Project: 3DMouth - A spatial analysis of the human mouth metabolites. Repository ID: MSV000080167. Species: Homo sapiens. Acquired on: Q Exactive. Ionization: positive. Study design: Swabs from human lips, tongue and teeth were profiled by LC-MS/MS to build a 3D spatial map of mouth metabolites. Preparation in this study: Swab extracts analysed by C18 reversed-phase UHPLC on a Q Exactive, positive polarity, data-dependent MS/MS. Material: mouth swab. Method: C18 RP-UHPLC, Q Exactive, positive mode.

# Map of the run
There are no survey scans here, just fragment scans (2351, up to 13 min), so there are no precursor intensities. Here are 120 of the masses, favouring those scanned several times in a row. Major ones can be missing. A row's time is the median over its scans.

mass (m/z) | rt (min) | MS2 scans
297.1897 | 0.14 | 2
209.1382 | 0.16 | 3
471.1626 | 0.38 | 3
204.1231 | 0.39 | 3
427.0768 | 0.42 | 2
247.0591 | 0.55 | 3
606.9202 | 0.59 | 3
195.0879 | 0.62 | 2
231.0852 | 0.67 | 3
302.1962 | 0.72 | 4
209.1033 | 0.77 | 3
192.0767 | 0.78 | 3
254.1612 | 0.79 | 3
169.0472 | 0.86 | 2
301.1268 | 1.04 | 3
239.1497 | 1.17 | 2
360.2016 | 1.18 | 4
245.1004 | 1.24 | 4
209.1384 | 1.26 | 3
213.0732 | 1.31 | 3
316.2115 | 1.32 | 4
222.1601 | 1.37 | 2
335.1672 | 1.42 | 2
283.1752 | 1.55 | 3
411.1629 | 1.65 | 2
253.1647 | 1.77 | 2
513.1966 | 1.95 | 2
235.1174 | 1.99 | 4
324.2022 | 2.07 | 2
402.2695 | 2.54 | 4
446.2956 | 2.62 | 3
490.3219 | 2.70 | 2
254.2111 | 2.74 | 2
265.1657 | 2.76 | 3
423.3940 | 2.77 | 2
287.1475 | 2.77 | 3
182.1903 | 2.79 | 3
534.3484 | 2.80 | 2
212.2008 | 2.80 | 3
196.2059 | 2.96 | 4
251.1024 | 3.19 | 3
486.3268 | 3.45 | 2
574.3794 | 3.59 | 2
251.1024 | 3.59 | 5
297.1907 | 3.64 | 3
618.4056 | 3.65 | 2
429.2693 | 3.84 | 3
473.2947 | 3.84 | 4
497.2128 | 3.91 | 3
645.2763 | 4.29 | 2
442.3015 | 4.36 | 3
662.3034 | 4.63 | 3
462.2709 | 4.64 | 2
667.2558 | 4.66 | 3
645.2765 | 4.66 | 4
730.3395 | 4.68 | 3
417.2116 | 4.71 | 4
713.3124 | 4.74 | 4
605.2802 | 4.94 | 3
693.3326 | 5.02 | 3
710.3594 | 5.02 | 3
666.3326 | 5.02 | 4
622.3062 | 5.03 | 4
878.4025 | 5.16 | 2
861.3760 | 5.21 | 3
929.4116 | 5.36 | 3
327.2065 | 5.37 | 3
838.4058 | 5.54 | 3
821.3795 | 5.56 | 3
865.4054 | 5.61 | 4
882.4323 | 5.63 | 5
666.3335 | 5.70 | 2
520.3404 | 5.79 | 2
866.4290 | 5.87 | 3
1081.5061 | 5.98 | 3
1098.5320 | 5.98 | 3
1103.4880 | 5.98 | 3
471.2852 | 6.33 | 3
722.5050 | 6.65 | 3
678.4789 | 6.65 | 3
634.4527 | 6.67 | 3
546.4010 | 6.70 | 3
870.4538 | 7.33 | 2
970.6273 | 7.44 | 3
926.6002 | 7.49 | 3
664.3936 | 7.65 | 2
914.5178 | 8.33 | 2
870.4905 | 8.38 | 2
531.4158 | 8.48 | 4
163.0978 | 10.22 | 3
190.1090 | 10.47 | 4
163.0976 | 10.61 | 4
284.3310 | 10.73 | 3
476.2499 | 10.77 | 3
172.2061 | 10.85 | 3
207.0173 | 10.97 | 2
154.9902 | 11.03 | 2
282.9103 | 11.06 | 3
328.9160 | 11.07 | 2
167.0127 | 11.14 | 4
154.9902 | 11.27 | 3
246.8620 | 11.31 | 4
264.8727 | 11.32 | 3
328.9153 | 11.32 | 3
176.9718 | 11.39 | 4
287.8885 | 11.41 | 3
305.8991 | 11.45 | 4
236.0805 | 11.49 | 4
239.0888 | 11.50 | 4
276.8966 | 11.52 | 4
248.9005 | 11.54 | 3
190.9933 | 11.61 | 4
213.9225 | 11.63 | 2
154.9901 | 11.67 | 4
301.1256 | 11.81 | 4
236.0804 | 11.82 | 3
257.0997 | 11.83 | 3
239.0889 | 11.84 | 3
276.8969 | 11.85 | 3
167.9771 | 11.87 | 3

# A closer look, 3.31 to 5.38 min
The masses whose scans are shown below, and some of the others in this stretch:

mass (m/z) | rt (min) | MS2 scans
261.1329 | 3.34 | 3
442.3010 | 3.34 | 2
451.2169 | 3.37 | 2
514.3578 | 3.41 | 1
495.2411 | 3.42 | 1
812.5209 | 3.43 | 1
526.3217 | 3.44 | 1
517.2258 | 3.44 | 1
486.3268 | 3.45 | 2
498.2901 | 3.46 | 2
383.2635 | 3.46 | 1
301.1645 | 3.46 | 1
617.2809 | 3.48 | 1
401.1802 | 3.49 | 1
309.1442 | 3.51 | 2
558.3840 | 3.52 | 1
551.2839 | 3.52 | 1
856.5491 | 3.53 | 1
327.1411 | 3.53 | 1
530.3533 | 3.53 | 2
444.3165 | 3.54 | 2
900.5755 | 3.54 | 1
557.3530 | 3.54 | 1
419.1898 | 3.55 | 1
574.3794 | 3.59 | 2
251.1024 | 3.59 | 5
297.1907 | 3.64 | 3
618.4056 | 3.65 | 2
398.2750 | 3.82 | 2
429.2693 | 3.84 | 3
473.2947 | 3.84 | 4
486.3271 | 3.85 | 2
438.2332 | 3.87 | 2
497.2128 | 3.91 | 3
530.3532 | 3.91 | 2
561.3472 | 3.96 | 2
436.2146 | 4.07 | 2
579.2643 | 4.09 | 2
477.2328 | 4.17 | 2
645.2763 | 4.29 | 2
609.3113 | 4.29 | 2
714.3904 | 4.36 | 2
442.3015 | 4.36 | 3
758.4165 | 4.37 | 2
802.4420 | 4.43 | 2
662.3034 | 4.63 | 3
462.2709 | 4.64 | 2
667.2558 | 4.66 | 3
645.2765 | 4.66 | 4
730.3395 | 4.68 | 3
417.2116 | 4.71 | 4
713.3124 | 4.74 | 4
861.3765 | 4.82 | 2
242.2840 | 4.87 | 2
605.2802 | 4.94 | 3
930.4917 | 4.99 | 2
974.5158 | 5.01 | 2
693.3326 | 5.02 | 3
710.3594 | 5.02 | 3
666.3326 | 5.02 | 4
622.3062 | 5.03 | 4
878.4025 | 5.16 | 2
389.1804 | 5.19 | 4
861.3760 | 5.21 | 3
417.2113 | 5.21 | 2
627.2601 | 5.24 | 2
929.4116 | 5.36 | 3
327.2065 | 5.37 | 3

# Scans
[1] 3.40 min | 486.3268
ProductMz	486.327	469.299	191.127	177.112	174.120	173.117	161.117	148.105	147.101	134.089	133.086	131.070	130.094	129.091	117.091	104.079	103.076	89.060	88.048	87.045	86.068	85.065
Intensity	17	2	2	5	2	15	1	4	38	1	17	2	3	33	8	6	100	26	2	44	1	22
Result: [M+NH4]+ of C22H44O10; best candidate, uncertain: C=CCOCCOCCOCCOCCOCCOCCOCCOCCOCCOC. Estimated probability 0.61. Likely class: Organooxygen compounds.
Possible structures for C22H44O10 [M+NH4]+ (probability):
  C=CCOCCOCCOCCOCCOCCOCCOCCOCCOCCOC (0.61)
  none of these (0.39)
Peaks:
  85.065 = C5H9O+
  87.045 = C4H7O2+
  89.060 = C4H9O2+
  103.076 = C5H11O2+
  117.091 = C6H13O2+
  129.091 = C7H13O2+
  147.101 = C7H15O3+
  173.117 = C9H17O3+
  177.112 = C8H17O4+
  486.327 = C22H48NO10+ precursor

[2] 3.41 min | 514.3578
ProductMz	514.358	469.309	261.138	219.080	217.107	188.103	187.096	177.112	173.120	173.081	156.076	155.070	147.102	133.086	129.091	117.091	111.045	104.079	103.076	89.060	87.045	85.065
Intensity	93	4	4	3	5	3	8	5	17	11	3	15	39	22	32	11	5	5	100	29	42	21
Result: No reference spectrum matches. Candidate ion formulas, none certain: C24H52NO10+, score 0.08. Small ions: 89.060 C4H9O2+, 87.045 C4H7O2+.

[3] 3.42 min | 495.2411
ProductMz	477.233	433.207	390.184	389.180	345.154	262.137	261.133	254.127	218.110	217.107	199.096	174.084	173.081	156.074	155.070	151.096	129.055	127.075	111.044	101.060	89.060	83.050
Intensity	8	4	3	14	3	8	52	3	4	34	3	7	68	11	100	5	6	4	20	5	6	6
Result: Tentative composition C22H39O12+. Another ion of the same compound would help confirm this. Estimated probability 0.58.
Peaks:
  83.050 = C5H7O+
  89.060 = C4H9O2+
  101.060 = C5H9O2+
  111.044 = C6H7O2+
  129.055 = C6H9O3+
  151.096 = C6H15O4+
  217.107 = C10H17O5+
  261.133 = C12H21O6+
  389.180 = C18H29O9+
  477.233 = C22H37O11+

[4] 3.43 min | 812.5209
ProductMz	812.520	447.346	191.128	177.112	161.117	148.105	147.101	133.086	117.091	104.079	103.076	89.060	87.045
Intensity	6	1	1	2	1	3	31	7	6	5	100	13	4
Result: [M+NH4]+ of C36H74O18; best candidate, uncertain: COCCOCCOCCOCCOCCOCCOCCOCCOCCOCCOCCOCCOCCOCCOCCOCCOCCOC. Estimated probability 0.58. Likely class: Organooxygen compounds.
Possible structures for C36H74O18 [M+NH4]+ (probability):
  COCCOCCOCCOCCOCCOCCOCCOCCOCCOCCOCCOCCOCCOCCOCCOCCOCCOC (0.58)
  COCCOCCOCCOCCOCCOCC(COCCOCCOCCOCCOCCOC)OCCOCCOCCOCCOCCOC (0.05)
  none of these (0.37)
Peaks:
  89.060 = C4H9O2+
  103.076 = C5H11O2+
  117.091 = C6H13O2+
  147.101 = C7H15O3+
  812.520 = C36H78NO18+ precursor

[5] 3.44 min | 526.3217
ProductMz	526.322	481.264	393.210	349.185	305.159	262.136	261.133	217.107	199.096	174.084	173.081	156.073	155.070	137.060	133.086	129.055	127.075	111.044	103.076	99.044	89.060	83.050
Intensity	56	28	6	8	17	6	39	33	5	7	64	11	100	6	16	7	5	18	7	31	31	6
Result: Tentative composition C24H48NO11+. Estimated probability 0.53.
Peaks:
  83.050 = C5H7O+
  89.060 = C4H9O2+
  99.044 = C5H7O2+
  103.076 = C5H11O2+
  111.044 = C6H7O2+
  127.075 = C7H11O2+
  129.055 = C6H9O3+
  137.060 = C8H9O2+
  199.096 = C10H15O4+
  217.107 = C10H17O5+
  261.133 = C12H21O6+
  305.159 = C14H25O7+
  349.185 = C16H29O8+
  393.210 = C18H33O9+
  481.264 = C22H41O11+
  526.322 = C24H48NO11+ precursor

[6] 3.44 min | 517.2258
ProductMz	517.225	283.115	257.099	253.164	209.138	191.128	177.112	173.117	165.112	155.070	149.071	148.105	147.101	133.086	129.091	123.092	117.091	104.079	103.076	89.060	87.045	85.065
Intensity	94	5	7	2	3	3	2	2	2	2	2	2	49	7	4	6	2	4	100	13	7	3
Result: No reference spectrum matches. Candidate ion formulas, none certain: C24H37O12+, score 0.29; C19H37N2O14+, score 0.10. Small ions: 89.060 C4H9O2+, 87.045 C4H7O2+.

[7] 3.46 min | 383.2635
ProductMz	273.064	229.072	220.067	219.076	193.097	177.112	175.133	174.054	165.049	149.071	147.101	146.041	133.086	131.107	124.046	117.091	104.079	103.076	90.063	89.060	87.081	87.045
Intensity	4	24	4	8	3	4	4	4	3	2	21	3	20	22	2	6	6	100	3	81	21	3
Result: [M+H]+ of C18H38O8; best candidate, uncertain: CCCOCCOCCOCCOCCOCCOCCOCCOC. Estimated probability 0.52. Likely class: Organooxygen compounds.
Possible structures for C18H38O8 [M+H]+ (probability):
  CCCOCCOCCOCCOCCOCCOCCOCCOC (0.52)
  COCCOCCOCCOCCOCCOCCOCCOC(C)C (0.13)
  none of these (0.35)
Peaks:
  87.081 = C5H11O+
  89.060 = C4H9O2+
  103.076 = C5H11O2+
  117.091 = C6H13O2+
  131.107 = C7H15O2+
  147.101 = C7H15O3+
  177.112 = C8H17O4+

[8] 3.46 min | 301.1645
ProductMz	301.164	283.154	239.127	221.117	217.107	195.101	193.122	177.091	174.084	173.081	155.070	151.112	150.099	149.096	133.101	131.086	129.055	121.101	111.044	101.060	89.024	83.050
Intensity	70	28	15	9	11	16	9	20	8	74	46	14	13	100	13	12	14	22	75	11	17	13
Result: Tentative composition C15H25O6+. Estimated probability 0.60.
Peaks:
  83.050 = C5H7O+
  89.024 = C3H5O3+
  101.060 = C5H9O2+
  111.044 = C6H7O2+
  121.101 = C9H13+
  129.055 = C6H9O3+
  131.086 = C10H11+
  149.096 = C10H13O+
  151.112 = C10H15O+
  193.122 = C12H17O2+
  195.101 = C11H15O3+
  217.107 = C10H17O5+
  221.117 = C13H17O3+
  239.127 = C13H19O4+
  283.154 = C15H23O5+
  301.164 = C15H25O6+ precursor

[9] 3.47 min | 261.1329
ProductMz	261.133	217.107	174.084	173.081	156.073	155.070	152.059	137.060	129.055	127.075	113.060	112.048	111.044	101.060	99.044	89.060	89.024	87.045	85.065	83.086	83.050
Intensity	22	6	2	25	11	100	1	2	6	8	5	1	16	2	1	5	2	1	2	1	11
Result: Tentative composition C12H21O6+. May be an in-source fragment. Estimated probability 0.86.
Peaks:
  83.050 = C5H7O+
  89.060 = C4H9O2+
  111.044 = C6H7O2+
  113.060 = C6H9O2+
  127.075 = C7H11O2+
  129.055 = C6H9O3+
  217.107 = C10H17O5+
  261.133 = C12H21O6+ precursor

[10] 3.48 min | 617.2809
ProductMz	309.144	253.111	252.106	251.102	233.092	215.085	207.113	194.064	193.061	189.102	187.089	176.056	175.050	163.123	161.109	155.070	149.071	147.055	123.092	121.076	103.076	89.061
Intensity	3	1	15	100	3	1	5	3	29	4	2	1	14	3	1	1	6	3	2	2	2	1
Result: Tentative composition C30H41N4O10+. Estimated probability 0.84.
Peaks:
  149.071 = C8H9N2O+
  175.050 = C9H7N2O2+
  193.061 = C9H9N2O3+
  207.113 = C11H15N2O2+
  251.102 = C12H15N2O4+

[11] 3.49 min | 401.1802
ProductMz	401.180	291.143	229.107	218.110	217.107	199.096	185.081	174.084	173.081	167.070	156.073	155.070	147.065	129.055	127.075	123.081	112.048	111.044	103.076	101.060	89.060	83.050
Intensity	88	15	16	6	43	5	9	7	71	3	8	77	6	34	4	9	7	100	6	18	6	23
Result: Probably not a sample metabolite as such: magnesium adduct ion, MgC13H33N2O8S+. Estimated probability 0.63.

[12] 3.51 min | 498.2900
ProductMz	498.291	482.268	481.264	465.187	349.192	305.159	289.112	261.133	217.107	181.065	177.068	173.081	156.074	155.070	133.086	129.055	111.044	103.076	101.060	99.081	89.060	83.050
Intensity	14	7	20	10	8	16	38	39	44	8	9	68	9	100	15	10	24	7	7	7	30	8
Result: Ion C22H44NO11+, likely [M+NH4]+ of C22H40O11; structure open. Estimated probability 0.89. Likely class: Carboxylic acids and derivatives.
Peaks:
  83.050 = C5H7O+
  89.060 = C4H9O2+
  99.081 = C6H11O+
  101.060 = C5H9O2+
  103.076 = C5H11O2+
  111.044 = C6H7O2+
  129.055 = C6H9O3+
  177.068 = C14H9+
  181.065 = C13H9O+
  217.107 = C10H17O5+
  261.133 = C12H21O6+
  289.112 = C9H21O10+
  305.159 = C14H25O7+
  481.264 = C22H41O11+
  498.291 = C22H44NO11+ precursor

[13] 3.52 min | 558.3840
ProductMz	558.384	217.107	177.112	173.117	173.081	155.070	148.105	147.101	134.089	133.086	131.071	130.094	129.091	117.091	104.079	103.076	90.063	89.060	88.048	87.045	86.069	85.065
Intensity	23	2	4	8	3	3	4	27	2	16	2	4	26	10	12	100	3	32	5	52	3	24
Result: Ion C26H56NO11+, likely [M+NH4]+ of C26H52O11; structure open. This scan alone may not settle the call. Estimated probability 0.79.
Possible structures (probability):
  COCCOCCOCCOCCOCCOCCOCCOCCOCCCCC(=O)OC(C)(C)C as [M+NH4]+ (in silico) (0.06)
  CCCNCCOCCOCCOCCOCCOCCOCCOCCOCCOCCOCCOC as [M+H]+ (0.05)
  none of these (0.89)
Peaks:
  85.065 = C5H9O+
  87.045 = C4H7O2+
  89.060 = C4H9O2+
  103.076 = C5H11O2+
  117.091 = C6H13O2+
  129.091 = C7H13O2+
  147.101 = C7H15O3+
  173.117 = C9H17O3+
  558.384 = C26H56NO11+ precursor

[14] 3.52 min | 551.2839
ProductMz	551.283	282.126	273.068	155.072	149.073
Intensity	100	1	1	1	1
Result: Ion C24H48KO11+, likely [M+K]+ of C24H48O11; structure open. Another ion of the same compound would help confirm this. Estimated probability 0.82.
Peaks:
  149.073 = C8H14K+
  551.283 = C24H48KO11+ precursor

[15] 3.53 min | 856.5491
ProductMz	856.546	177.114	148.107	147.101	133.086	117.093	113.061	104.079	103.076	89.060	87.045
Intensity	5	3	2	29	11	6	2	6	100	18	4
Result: [M+NH4]+ of C38H78O19; best candidate, uncertain: COCCOCCOCCOCCOCCOCCOCCOCCOCCOCCOCCOCCOCCOCCOCCOCCOCCOCCOC. Estimated probability 0.66. Likely class: Organooxygen compounds.
Possible structures for C38H78O19 [M+NH4]+ (probability):
  COCCOCCOCCOCCOCCOCCOCCOCCOCCOCCOCCOCCOCCOCCOCCOCCOCCOCCOC (0.66)
  none of these (0.34)
Peaks:
  87.045 = C4H7O2+
  89.060 = C4H9O2+
  103.076 = C5H11O2+
  117.093 = C6H13O2+
  147.101 = C7H15O3+
  856.546 = C38H82NO19+ precursor

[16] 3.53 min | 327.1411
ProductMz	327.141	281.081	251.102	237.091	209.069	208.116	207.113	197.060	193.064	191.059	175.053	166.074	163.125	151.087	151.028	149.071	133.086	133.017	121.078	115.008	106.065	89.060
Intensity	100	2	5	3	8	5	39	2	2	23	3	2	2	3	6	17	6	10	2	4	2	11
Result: Probably not a sample metabolite as such: calcium adduct ion, CaC14H27N2O2S+. Estimated probability 0.51.

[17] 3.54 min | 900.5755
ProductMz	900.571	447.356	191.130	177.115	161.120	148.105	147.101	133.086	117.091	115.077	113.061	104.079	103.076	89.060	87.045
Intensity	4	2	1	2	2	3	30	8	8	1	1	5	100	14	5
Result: Ion C40H86NO20+, likely [M+NH4]+ of C40H82O20; structure open. Estimated probability 0.80.
Possible structures for C40H82O20 [M+NH4]+ (probability):
  COCCOCCOCCOCCOCCOCCOCCOCCOCCOCCOCCOCCOCCOCCOCCOCCOCCOCCOCCOC (in silico) (0.17)
  none of these (0.83)
Peaks:
  87.045 = C4H7O2+
  89.060 = C4H9O2+
  103.076 = C5H11O2+
  117.091 = C6H13O2+
  147.101 = C7H15O3+
  900.571 = C40H86NO20+ precursor

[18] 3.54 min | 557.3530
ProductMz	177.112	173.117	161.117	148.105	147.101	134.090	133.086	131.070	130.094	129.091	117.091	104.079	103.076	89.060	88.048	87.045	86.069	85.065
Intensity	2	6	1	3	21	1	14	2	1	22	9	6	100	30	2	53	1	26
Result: [M+H]+ of C26H52O12; best candidate, uncertain: C=CCOCCOCCOCCOCCOCCOCCOCCOCCOCCOCCOCCOC. Estimated probability 0.61. Likely class: Organooxygen compounds.
Possible structures for C26H52O12 [M+H]+ (probability):
  C=CCOCCOCCOCCOCCOCCOCCOCCOCCOCCOCCOCCOC (0.61)
  COCCOCCOCCOCCOCCOCCOCCOCCOCCOCCOC1CCCCO1 (0.06)
  C=COCCCOCCOCCOCCOCCOCCOCCOCCOCCOCCOCCOC (0.03)
  none of these (0.30)
Peaks:
  85.065 = C5H9O+
  87.045 = C4H7O2+
  89.060 = C4H9O2+
  103.076 = C5H11O2+
  117.091 = C6H13O2+
  129.091 = C7H13O2+
  147.101 = C7H15O3+
  173.117 = C9H17O3+

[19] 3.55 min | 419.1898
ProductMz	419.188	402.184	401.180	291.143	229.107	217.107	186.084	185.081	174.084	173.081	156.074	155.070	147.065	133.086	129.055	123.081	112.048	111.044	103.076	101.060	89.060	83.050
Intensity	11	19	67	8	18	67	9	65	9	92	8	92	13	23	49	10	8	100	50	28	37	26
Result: Ion C19H31O10+, likely [M+H]+ of C19H30O10; structure open. Estimated probability 0.77.
Peaks:
  83.050 = C5H7O+
  89.060 = C4H9O2+
  101.060 = C5H9O2+
  103.076 = C5H11O2+
  111.044 = C6H7O2+
  123.081 = C8H11O+
  129.055 = C6H9O3+
  147.065 = C6H11O4+
  185.081 = C9H13O4+
  217.107 = C10H17O5+
  229.107 = C11H17O5+
  291.143 = C13H23O7+
  401.180 = C19H29O9+
  419.188 = C19H31O10+ precursor

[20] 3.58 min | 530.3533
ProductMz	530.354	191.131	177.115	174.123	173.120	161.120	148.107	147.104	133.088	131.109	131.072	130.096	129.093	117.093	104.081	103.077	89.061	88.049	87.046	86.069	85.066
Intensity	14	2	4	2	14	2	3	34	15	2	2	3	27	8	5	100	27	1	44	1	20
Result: Appears at about the same time as scan 14, and the two masses fit one molecule, C24H48O11, as [M+K]+ there and [M+NH4]+ here. [M+NH4]+ of C24H48O11; best candidate, uncertain: C=CCOCCOCCOCCOCCOCCOCCOCCOCCOCCOCCOC. Estimated probability 0.53. Likely class: Organooxygen compounds.
Possible structures for C24H48O11 [M+NH4]+ (probability):
  C=CCOCCOCCOCCOCCOCCOCCOCCOCCOCCOCCOC (0.53)
  C=COCCCOCCOCCOCCOCCOCCOCCOCCOCCOCCOC (0.03)
  none of these (0.44)
Peaks:
  85.066 = C5H9O+
  87.046 = C4H7O2+
  89.061 = C4H9O2+
  103.077 = C5H11O2+
  117.093 = C6H13O2+
  129.093 = C7H13O2+
  147.104 = C7H15O3+
  530.354 = C24H52NO11+ precursor

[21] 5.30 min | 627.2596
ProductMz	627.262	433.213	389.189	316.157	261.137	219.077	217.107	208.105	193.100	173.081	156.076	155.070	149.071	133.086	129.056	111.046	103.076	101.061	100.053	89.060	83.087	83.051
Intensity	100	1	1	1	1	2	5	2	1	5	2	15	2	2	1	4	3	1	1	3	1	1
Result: Tentative composition C28H44NaO14+. Another ion of the same compound would help confirm this. Estimated probability 0.71.
Peaks:
  83.051 = C5H7O+
  83.087 = C6H11+
  89.060 = C4H9O2+
  101.061 = C5H9O2+
  103.076 = C5H11O2+
  111.046 = C6H7O2+
  129.056 = C6H9O3+
  433.213 = C20H33O10+
  627.262 = C28H44NaO14+ precursor

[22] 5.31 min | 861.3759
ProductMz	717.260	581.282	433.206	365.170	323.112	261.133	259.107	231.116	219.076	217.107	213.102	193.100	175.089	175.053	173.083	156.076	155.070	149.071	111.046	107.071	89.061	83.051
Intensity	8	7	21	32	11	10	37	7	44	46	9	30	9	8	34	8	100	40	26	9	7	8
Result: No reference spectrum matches. No formula scored well. Small ions: 89.061 C4H9O2+.

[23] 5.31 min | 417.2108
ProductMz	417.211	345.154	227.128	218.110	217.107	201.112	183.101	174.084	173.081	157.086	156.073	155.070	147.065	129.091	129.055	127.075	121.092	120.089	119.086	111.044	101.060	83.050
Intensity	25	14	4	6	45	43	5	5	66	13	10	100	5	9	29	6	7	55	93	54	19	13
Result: Tentative composition C20H33O9+. This scan alone may not settle the call. Estimated probability 0.88.
Peaks:
  83.050 = C5H7O+
  101.060 = C5H9O2+
  111.044 = C6H7O2+
  119.086 = C9H11+
  127.075 = C7H11O2+
  129.055 = C6H9O3+
  129.091 = C7H13O2+
  147.065 = C6H11O4+
  157.086 = C8H13O3+
  183.101 = C10H15O3+
  201.112 = C10H17O4+
  217.107 = C10H17O5+
  227.128 = C12H19O4+
  345.154 = C16H25O8+
  417.211 = C20H33O9+ precursor

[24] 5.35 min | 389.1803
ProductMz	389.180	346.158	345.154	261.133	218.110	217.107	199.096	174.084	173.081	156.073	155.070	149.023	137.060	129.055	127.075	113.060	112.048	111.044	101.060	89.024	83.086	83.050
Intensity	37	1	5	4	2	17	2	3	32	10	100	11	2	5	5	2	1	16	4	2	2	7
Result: [M+H]+ of C18H28O9; best candidate, uncertain: 1,4,7,14,17-pentaoxacyclotricosane-8,13,18,23-tetrone, O=C1CCCCC(=O)OCCOC(=O)CCCCC(=O)OCCOCCO1. Estimated probability 0.65.
Possible structures for C18H28O9 [M+H]+ (probability):
  1,4,7,14,17-pentaoxacyclotricosane-8,13,18,23-tetrone, O=C1CCCCC(=O)OCCOC(=O)CCCCC(=O)OCCOCCO1 (0.65)
  none of these (0.35)
Peaks:
  83.050 = C5H7O+
  111.044 = C6H7O2+
  127.075 = C7H11O2+
  129.055 = C6H9O3+
  149.023 = C8H5O3+
  217.107 = C10H17O5+
  345.154 = C16H25O8+
  389.180 = C18H29O9+ precursor

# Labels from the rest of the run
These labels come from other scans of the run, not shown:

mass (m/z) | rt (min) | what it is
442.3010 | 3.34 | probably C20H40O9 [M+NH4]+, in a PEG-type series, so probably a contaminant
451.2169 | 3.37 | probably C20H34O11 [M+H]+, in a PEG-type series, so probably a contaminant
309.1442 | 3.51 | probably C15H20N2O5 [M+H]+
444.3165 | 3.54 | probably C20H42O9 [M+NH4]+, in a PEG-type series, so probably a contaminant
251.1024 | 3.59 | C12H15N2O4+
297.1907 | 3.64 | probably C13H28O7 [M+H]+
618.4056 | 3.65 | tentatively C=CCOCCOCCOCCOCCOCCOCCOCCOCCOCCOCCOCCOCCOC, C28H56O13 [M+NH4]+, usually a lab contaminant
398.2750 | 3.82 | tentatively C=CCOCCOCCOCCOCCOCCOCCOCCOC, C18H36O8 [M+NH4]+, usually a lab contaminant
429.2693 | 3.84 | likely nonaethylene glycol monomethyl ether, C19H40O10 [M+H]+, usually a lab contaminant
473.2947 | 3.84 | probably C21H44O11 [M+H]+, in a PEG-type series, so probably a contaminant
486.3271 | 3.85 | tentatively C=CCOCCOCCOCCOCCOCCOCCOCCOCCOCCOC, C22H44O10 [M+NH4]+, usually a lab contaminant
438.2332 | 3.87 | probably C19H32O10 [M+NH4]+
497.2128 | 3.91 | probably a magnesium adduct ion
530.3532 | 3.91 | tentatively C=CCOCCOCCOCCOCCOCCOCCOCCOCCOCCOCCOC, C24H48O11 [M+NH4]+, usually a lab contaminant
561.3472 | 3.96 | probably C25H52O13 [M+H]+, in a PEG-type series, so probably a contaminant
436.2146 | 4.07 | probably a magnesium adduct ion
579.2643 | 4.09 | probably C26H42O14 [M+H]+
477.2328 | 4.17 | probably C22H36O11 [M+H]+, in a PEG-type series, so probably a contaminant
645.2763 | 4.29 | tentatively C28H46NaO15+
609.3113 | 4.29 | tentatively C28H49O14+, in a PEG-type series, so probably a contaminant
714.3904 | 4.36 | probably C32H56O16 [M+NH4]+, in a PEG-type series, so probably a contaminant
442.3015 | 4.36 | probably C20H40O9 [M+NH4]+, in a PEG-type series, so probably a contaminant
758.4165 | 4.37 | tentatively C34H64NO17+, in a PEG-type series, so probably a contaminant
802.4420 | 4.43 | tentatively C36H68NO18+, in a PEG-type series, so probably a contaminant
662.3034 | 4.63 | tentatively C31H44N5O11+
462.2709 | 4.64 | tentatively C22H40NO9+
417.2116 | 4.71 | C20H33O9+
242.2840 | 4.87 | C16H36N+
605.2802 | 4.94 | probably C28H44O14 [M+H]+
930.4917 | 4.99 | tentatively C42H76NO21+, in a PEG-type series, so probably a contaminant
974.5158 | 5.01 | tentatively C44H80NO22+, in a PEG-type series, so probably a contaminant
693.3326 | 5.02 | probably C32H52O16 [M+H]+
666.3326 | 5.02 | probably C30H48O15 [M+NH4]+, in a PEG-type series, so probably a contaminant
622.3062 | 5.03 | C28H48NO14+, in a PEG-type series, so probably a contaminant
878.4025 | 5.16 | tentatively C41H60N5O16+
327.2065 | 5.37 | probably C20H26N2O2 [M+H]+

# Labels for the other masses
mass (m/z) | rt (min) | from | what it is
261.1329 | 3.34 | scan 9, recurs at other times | tentatively C12H21O6+ (perhaps background, or a peak's tail)
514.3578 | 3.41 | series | probably a PEG-type polymer or detergent, one of a series 44.026 Da apart in neutral mass
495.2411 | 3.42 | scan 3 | tentatively C22H39O12+, in a PEG-type series, so probably a contaminant
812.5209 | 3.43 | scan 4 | tentatively COCCOCCOCCOCCOCCOCCOCCOCCOCCOCCOCCOCCOCCOCCOCCOCCOCCOC, C36H74O18 [M+NH4]+, usually a lab contaminant
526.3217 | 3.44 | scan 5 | tentatively C24H48NO11+
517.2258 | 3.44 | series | probably a PEG-type polymer or detergent, one of a series 44.026 Da apart in neutral mass
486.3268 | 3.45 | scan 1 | tentatively C=CCOCCOCCOCCOCCOCCOCCOCCOCCOCCOC, C22H44O10 [M+NH4]+, usually a lab contaminant
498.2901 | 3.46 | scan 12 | probably C22H40O11 [M+NH4]+, in a PEG-type series, so probably a contaminant
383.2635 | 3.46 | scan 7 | tentatively CCCOCCOCCOCCOCCOCCOCCOCCOC, C18H38O8 [M+H]+, usually a lab contaminant
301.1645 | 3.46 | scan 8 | tentatively C15H25O6+
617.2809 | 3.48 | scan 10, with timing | probably [2M+H]+ of the molecule that gives 309.1442 (C15H20N2O5)
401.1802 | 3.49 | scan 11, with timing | probably [M+H-H2O]+ of the molecule that gives 419.1898 (C19H30O10)
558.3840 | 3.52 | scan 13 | probably C26H52O11 [M+NH4]+, in a PEG-type series, so probably a contaminant
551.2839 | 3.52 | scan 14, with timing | probably [M+K]+ of the molecule that gives 530.3533 (tentatively C=CCOCCOCCOCCOCCOCCOCCOCCOCCOCCOCCOC), usually a lab contaminant
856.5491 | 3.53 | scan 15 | tentatively COCCOCCOCCOCCOCCOCCOCCOCCOCCOCCOCCOCCOCCOCCOCCOCCOCCOCCOC, C38H78O19 [M+NH4]+, usually a lab contaminant
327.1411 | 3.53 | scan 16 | probably a calcium adduct ion
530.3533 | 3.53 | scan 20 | tentatively C=CCOCCOCCOCCOCCOCCOCCOCCOCCOCCOCCOC, C24H48O11 [M+NH4]+, usually a lab contaminant
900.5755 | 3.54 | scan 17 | probably C40H82O20 [M+NH4]+, in a PEG-type series, so probably a contaminant
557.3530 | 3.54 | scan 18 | tentatively C=CCOCCOCCOCCOCCOCCOCCOCCOCCOCCOCCOCCOC, C26H52O12 [M+H]+, usually a lab contaminant
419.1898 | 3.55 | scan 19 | probably C19H30O10 [M+H]+
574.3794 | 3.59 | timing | probably [M+NH4]+ of the molecule that gives 557.3530 (tentatively C=CCOCCOCCOCCOCCOCCOCCOCCOCCOCCOCCOCCOC), usually a lab contaminant
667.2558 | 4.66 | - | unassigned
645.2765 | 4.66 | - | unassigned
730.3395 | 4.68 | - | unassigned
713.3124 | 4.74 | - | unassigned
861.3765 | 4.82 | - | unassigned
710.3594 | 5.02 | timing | probably [M+NH4]+ of the molecule that gives 693.3326 (C32H52O16)
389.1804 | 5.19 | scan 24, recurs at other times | tentatively 1,4,7,14,17-pentaoxacyclotricosane-8,13,18,23-tetrone, C18H28O9 [M+H]+, usually a lab contaminant (perhaps background, or a peak's tail)
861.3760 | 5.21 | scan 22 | unassigned
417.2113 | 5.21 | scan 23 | tentatively C20H33O9+
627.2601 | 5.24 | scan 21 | tentatively C28H44NaO14+
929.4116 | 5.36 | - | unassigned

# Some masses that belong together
- At 3.51 min, 2 masses probably come from one molecule, C15H20N2O5: 309.1442 [M+H]+ and 617.2809 [2M+H]+.
- At 3.53 min, 2 masses probably come from one molecule, tentatively C=CCOCCOCCOCCOCCOCCOCCOCCOCCOCCOCCOC (C24H48O11), usually a lab contaminant: 530.3533 [M+NH4]+ and 551.2839 [M+K]+.
- At 3.54 min, 2 masses probably come from one molecule, tentatively C=CCOCCOCCOCCOCCOCCOCCOCCOCCOCCOCCOCCOC (C26H52O12), usually a lab contaminant: 557.3530 [M+H]+ and 574.3794 [M+NH4]+.
- At 3.55 min, 2 masses probably come from one molecule, C19H30O10: 419.1898 [M+H]+ and 401.1802 [M+H-H2O]+.
- At 5.02 min, 2 masses probably come from one molecule, C32H52O16: 693.3326 [M+H]+ and 710.3594 [M+NH4]+.